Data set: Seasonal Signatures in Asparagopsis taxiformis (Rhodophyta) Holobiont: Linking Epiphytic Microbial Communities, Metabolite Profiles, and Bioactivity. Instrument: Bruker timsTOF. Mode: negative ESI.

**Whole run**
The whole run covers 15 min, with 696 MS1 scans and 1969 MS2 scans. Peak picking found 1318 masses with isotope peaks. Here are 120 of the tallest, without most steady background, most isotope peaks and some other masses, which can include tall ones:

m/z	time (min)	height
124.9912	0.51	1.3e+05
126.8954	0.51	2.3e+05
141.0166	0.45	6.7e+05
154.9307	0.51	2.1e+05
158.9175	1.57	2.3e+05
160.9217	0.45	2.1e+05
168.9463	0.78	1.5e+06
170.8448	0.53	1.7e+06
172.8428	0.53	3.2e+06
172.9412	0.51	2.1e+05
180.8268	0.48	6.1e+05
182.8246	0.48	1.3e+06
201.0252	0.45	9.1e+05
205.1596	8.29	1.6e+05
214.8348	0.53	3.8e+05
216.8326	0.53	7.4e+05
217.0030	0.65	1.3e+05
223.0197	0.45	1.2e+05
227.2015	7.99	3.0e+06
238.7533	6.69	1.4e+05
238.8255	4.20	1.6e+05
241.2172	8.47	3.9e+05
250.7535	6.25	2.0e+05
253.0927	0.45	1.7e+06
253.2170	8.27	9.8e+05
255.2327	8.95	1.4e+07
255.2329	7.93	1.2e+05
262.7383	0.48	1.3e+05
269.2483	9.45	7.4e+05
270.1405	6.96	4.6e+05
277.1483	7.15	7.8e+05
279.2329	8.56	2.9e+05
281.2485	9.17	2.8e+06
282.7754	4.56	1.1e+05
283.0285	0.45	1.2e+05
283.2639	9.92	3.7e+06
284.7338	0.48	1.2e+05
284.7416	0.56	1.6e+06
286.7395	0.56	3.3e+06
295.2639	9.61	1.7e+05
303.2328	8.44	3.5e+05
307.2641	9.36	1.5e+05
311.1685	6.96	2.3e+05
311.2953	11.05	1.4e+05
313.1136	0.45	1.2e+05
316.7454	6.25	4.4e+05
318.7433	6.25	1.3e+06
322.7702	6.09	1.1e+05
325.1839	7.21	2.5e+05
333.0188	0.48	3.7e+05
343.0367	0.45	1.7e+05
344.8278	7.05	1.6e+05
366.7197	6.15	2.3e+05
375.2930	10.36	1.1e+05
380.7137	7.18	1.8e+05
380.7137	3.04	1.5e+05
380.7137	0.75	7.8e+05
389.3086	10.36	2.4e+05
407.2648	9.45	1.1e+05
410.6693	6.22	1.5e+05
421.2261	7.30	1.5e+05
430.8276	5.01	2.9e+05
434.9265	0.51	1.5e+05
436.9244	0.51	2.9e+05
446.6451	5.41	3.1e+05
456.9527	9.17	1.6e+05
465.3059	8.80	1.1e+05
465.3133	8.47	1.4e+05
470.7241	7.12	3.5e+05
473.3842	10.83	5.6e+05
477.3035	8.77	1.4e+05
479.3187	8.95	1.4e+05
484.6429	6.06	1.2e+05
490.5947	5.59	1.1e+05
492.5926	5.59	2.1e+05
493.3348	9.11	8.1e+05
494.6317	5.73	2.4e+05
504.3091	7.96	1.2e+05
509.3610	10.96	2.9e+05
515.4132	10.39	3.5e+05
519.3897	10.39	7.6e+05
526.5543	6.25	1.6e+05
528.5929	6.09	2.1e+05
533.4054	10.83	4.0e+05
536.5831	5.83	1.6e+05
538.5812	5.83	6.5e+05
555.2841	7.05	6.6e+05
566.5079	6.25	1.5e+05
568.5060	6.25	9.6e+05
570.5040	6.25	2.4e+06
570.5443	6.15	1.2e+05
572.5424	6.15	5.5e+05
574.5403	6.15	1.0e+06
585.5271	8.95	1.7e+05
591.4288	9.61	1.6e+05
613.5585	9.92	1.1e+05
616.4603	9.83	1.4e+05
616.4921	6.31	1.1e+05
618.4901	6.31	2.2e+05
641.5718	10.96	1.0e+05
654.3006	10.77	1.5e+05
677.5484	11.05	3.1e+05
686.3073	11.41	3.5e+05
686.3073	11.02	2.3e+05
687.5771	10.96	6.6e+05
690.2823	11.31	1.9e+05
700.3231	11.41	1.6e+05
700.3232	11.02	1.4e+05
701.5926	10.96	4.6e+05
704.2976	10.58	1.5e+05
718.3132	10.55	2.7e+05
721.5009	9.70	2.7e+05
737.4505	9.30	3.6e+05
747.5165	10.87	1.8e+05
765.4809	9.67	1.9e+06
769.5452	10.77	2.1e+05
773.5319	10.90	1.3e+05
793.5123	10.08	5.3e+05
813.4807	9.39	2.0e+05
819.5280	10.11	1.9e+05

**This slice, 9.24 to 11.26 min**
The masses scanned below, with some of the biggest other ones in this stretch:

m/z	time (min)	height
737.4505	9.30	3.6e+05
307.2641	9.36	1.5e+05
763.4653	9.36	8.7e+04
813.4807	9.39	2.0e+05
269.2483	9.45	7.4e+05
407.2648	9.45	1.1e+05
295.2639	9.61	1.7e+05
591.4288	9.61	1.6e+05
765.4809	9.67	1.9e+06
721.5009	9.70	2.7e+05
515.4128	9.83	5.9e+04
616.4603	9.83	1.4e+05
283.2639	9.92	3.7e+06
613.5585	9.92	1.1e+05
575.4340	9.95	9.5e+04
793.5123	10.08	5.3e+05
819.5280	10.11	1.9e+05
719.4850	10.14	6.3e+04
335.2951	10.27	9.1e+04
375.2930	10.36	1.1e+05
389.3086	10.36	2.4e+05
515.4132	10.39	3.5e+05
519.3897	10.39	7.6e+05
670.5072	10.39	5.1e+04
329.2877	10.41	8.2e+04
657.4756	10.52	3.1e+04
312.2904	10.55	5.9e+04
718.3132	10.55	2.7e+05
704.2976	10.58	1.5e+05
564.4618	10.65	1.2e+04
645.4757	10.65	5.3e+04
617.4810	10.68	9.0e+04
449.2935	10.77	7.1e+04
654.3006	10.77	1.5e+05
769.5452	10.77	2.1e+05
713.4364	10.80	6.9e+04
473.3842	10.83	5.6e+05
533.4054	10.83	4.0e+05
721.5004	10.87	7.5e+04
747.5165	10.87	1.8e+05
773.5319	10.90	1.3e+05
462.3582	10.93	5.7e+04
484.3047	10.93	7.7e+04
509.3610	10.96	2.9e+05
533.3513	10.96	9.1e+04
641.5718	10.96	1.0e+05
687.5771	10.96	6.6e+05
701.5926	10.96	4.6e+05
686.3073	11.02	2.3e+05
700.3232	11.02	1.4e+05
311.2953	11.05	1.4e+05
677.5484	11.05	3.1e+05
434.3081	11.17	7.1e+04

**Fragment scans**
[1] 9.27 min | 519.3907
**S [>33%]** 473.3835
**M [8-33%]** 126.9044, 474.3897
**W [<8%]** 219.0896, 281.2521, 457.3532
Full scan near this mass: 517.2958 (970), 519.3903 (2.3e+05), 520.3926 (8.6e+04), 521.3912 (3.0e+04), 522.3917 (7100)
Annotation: Tentative composition C28H55O8-. A better scan would help confirm this. Estimated probability 0.90.
Assigned peaks:
457.3532 C26H49O6- (loss of C2H6O2)
473.3835 C27H53O6- (loss of CH2O2)

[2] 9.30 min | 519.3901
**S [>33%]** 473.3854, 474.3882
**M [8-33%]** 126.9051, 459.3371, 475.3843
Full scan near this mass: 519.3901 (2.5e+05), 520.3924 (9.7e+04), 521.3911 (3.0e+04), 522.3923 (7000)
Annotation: Tentative composition C28H55O8-. A better scan would help confirm this. Estimated probability 0.90.
Assigned peaks:
473.3854 C27H53O6- (loss of CH2O2)

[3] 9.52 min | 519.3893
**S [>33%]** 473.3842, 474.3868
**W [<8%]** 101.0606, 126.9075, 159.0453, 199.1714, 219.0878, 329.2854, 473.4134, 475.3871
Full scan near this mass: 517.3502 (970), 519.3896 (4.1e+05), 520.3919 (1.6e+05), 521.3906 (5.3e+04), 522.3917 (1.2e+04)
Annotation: Tentative composition C28H55O8-. Estimated probability 0.72.
Assigned peaks:
199.1714 C12H23O2-
473.3842 C27H53O6- (loss of CH2O2)

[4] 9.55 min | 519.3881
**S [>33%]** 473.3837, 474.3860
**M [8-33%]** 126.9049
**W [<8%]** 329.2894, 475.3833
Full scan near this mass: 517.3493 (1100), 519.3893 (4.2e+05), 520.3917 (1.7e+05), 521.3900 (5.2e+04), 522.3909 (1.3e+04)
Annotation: The ion is C28H55O8-. A better scan would help confirm this. Estimated probability 0.91.
Assigned peaks:
473.3837 C27H53O6- (loss of CH2O2)

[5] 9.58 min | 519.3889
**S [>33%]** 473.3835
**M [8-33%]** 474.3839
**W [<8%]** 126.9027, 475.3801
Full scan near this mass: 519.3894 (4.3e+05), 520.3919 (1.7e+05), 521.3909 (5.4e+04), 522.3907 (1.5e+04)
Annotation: Tentative composition C28H55O8-. Estimated probability 0.72.
Assigned peaks:
473.3835 C27H53O6- (loss of CH2O2)

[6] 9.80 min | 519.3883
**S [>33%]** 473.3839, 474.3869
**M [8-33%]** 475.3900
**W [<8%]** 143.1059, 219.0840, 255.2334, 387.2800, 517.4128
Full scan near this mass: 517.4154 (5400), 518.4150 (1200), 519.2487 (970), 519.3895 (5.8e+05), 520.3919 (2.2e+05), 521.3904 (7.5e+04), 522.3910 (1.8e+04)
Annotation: The ion is C28H55O8-. A better scan would help confirm this. Estimated probability 0.95.
Assigned peaks:
473.3839 C27H53O6- (loss of CH2O2)

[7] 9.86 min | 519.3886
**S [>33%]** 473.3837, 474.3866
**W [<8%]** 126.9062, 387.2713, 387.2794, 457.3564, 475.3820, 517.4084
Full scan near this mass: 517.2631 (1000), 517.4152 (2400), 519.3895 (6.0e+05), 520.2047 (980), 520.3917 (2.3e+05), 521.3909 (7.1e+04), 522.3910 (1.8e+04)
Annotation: The ion is C28H55O8-. A better scan would help confirm this. Estimated probability 0.91.
Assigned peaks:
473.3837 C27H53O6- (loss of CH2O2)

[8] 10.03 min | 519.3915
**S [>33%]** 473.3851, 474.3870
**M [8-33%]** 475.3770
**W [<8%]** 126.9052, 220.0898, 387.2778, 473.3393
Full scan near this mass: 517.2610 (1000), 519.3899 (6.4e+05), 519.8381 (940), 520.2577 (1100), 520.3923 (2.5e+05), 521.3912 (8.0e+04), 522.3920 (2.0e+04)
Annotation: The ion is C28H55O8-. A better scan would help confirm this. Estimated probability 0.92.
Assigned peaks:
473.3851 C27H53O6- (loss of CH2O2)

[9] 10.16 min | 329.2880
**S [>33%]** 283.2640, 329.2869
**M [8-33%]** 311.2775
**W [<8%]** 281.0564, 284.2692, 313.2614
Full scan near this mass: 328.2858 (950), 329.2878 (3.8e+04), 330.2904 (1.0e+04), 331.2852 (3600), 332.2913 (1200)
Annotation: Tentative composition C20H41OS-. A better scan would help confirm this.

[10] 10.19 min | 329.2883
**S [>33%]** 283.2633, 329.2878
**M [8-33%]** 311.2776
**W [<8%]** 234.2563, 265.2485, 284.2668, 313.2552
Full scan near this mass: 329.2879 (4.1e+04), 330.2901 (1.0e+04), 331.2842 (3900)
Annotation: Tentative composition C20H41OS-. A better scan would help confirm this.

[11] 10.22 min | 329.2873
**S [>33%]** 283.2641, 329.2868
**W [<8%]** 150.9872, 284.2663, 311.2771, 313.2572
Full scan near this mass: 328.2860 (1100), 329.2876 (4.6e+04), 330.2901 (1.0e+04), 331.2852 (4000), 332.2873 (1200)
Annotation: Tentative composition C20H41OS-. A better scan would help confirm this.

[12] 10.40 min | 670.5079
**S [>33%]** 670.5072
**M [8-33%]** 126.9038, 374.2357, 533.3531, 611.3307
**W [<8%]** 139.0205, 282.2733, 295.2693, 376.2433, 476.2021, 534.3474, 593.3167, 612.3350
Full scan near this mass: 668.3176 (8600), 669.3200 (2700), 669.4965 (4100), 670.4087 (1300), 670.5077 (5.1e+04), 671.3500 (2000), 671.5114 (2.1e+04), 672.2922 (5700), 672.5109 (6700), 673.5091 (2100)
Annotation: Tentative composition C38H72NO6S-. A better scan would help confirm this.

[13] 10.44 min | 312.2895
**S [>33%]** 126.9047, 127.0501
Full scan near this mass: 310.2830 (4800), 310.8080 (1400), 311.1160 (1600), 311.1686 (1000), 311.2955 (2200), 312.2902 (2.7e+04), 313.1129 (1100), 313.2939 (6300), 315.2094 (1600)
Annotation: Tentative composition C19H38NO2-. A better scan would help confirm this. Some main peaks are unassigned, so the spectrum may be mixed.

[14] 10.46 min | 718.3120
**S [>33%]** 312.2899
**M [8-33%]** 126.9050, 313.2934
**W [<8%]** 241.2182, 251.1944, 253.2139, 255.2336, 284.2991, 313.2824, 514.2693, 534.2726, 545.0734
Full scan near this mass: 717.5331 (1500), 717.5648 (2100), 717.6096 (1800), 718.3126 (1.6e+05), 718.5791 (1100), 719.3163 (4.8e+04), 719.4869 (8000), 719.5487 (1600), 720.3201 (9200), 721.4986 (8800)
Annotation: Formula only (level 4): C36H43F2N9O3S, [M-H]-.
Assigned peaks:
255.2336 C16H31O2-
313.2824 C14H33N8-

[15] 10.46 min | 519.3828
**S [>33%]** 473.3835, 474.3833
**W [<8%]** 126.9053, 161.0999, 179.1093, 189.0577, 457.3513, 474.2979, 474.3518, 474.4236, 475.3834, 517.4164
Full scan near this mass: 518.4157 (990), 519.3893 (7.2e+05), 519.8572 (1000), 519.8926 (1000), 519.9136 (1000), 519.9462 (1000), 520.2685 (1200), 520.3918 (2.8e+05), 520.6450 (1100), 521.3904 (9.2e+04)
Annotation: Ranked ion formulas (unconfirmed): C28H56O6P-, score 0.80. The first would be C28H57O6P as [M-H]-.

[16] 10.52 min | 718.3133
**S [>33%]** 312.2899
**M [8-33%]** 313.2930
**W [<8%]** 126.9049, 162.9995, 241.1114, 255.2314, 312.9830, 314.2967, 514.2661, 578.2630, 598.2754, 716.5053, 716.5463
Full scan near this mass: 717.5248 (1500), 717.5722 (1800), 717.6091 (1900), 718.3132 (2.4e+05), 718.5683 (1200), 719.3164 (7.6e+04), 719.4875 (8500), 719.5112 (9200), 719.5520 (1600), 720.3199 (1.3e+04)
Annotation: Ranked ion formulas (unconfirmed): C40H46F2N3O5S-, score 0.22.

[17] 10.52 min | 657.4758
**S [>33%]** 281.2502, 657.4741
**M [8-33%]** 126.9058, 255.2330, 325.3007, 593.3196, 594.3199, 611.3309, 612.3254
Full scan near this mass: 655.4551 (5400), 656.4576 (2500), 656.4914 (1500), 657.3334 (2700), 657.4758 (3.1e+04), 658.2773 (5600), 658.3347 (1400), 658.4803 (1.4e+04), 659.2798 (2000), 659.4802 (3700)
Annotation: Tentative composition C40H65O7-. A better scan would help confirm this.

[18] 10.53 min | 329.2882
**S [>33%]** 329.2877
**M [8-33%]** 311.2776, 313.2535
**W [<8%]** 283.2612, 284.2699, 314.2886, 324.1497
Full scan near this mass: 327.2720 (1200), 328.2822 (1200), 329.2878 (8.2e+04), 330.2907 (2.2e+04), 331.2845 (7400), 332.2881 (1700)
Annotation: Tentative composition C20H41OS-. A better scan would help confirm this.

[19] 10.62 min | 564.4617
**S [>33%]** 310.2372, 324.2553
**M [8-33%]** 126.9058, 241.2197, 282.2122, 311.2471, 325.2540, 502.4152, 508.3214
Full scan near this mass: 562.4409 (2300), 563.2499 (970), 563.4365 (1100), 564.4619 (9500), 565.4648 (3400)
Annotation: Tentative composition C34H62NO5-. A better scan would help confirm this.

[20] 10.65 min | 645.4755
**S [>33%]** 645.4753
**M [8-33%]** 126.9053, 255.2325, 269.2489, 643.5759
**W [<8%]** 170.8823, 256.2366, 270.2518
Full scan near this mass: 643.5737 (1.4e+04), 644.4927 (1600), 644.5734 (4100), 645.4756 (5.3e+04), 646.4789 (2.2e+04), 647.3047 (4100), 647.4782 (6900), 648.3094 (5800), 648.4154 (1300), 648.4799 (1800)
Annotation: Tentative composition C36H69O7S-. A better scan would help confirm this. Estimated probability 0.70.
Assigned peaks:
255.2325 C16H31O2-
269.2489 C17H33O2-
645.4753 C36H69O7S- precursor

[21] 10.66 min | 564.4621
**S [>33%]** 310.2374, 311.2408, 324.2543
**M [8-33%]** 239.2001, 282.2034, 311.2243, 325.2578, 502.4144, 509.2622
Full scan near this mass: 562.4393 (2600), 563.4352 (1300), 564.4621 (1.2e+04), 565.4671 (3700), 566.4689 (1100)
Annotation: Tentative composition C34H62NO5-. A better scan would help confirm this.

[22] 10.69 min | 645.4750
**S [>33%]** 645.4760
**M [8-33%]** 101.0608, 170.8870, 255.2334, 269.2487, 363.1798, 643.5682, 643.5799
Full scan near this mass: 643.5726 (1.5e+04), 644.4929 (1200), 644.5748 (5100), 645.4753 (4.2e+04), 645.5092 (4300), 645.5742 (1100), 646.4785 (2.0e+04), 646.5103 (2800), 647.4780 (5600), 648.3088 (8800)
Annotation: Tentative composition C36H69O7S-. A better scan would help confirm this. Estimated probability 0.69.
Assigned peaks:
101.0608 C5H9O2-
255.2334 C16H31O2-
269.2487 C17H33O2-
645.4760 C36H69O7S- precursor

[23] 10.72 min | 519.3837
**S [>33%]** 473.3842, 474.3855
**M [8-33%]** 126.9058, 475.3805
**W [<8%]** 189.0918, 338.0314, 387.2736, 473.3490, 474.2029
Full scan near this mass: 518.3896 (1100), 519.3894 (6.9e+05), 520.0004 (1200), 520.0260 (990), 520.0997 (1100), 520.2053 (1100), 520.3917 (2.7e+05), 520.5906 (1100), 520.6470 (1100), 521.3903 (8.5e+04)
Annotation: Ranked ion formulas (unconfirmed): C28H56O6P-, score 0.40.

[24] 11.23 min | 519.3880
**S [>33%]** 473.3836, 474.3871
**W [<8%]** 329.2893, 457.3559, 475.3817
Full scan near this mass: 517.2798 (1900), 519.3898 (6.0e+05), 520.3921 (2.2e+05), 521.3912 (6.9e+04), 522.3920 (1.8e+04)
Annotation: Tentative composition C28H55O8-. Estimated probability 0.72.
Assigned peaks:
473.3836 C27H53O6- (loss of CH2O2)

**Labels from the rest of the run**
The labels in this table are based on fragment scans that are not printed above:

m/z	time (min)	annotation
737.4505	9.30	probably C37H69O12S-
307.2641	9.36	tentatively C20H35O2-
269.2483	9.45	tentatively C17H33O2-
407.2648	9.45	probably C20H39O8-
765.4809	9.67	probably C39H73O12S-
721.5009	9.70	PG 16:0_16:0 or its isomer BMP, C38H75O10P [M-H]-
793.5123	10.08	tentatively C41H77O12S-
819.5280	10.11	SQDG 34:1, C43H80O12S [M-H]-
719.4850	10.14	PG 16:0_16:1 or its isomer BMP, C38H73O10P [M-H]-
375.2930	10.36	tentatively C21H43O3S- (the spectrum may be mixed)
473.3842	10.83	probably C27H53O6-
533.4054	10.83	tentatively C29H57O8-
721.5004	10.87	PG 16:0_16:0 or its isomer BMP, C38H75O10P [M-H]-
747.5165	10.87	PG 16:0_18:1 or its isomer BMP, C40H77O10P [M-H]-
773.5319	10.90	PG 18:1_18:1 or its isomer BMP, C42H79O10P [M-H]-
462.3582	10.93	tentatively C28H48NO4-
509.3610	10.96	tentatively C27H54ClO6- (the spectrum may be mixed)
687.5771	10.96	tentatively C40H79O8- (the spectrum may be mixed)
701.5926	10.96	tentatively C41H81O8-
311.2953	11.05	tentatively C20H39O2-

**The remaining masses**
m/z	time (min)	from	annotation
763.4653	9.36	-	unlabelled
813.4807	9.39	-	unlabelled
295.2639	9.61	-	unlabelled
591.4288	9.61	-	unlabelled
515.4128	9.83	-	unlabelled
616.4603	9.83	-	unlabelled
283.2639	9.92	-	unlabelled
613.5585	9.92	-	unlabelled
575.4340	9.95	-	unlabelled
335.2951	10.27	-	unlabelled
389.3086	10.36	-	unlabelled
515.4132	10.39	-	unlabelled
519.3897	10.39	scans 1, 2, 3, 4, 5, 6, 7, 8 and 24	tentatively C28H55O8-
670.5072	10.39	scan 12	tentatively C38H72NO6S-
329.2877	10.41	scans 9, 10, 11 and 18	tentatively C20H41OS-
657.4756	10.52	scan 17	tentatively C40H65O7-
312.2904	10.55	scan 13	tentatively C19H38NO2- (the spectrum may be mixed)
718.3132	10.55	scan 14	probably C36H43F2N9O3S [M-H]-
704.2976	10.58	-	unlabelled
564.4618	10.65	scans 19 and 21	tentatively C34H62NO5-
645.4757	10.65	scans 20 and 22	tentatively C36H69O7S-
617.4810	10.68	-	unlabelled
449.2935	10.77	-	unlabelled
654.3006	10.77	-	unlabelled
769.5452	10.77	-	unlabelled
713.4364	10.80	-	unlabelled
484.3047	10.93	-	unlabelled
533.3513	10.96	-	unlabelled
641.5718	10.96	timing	probably [M-H]- of the molecule that gives 687.5771 (tentatively C39H78O6)
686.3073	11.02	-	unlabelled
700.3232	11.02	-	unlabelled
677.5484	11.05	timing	probably [M+Cl]- of the molecule that gives 687.5771 (tentatively C39H78O6)
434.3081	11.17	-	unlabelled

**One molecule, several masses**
- At 10.96 min, 3 masses probably come from one molecule, C39H78O6: 687.5771 [M+HCOO]-, 641.5718 [M-H]- and 677.5484 [M+Cl]-.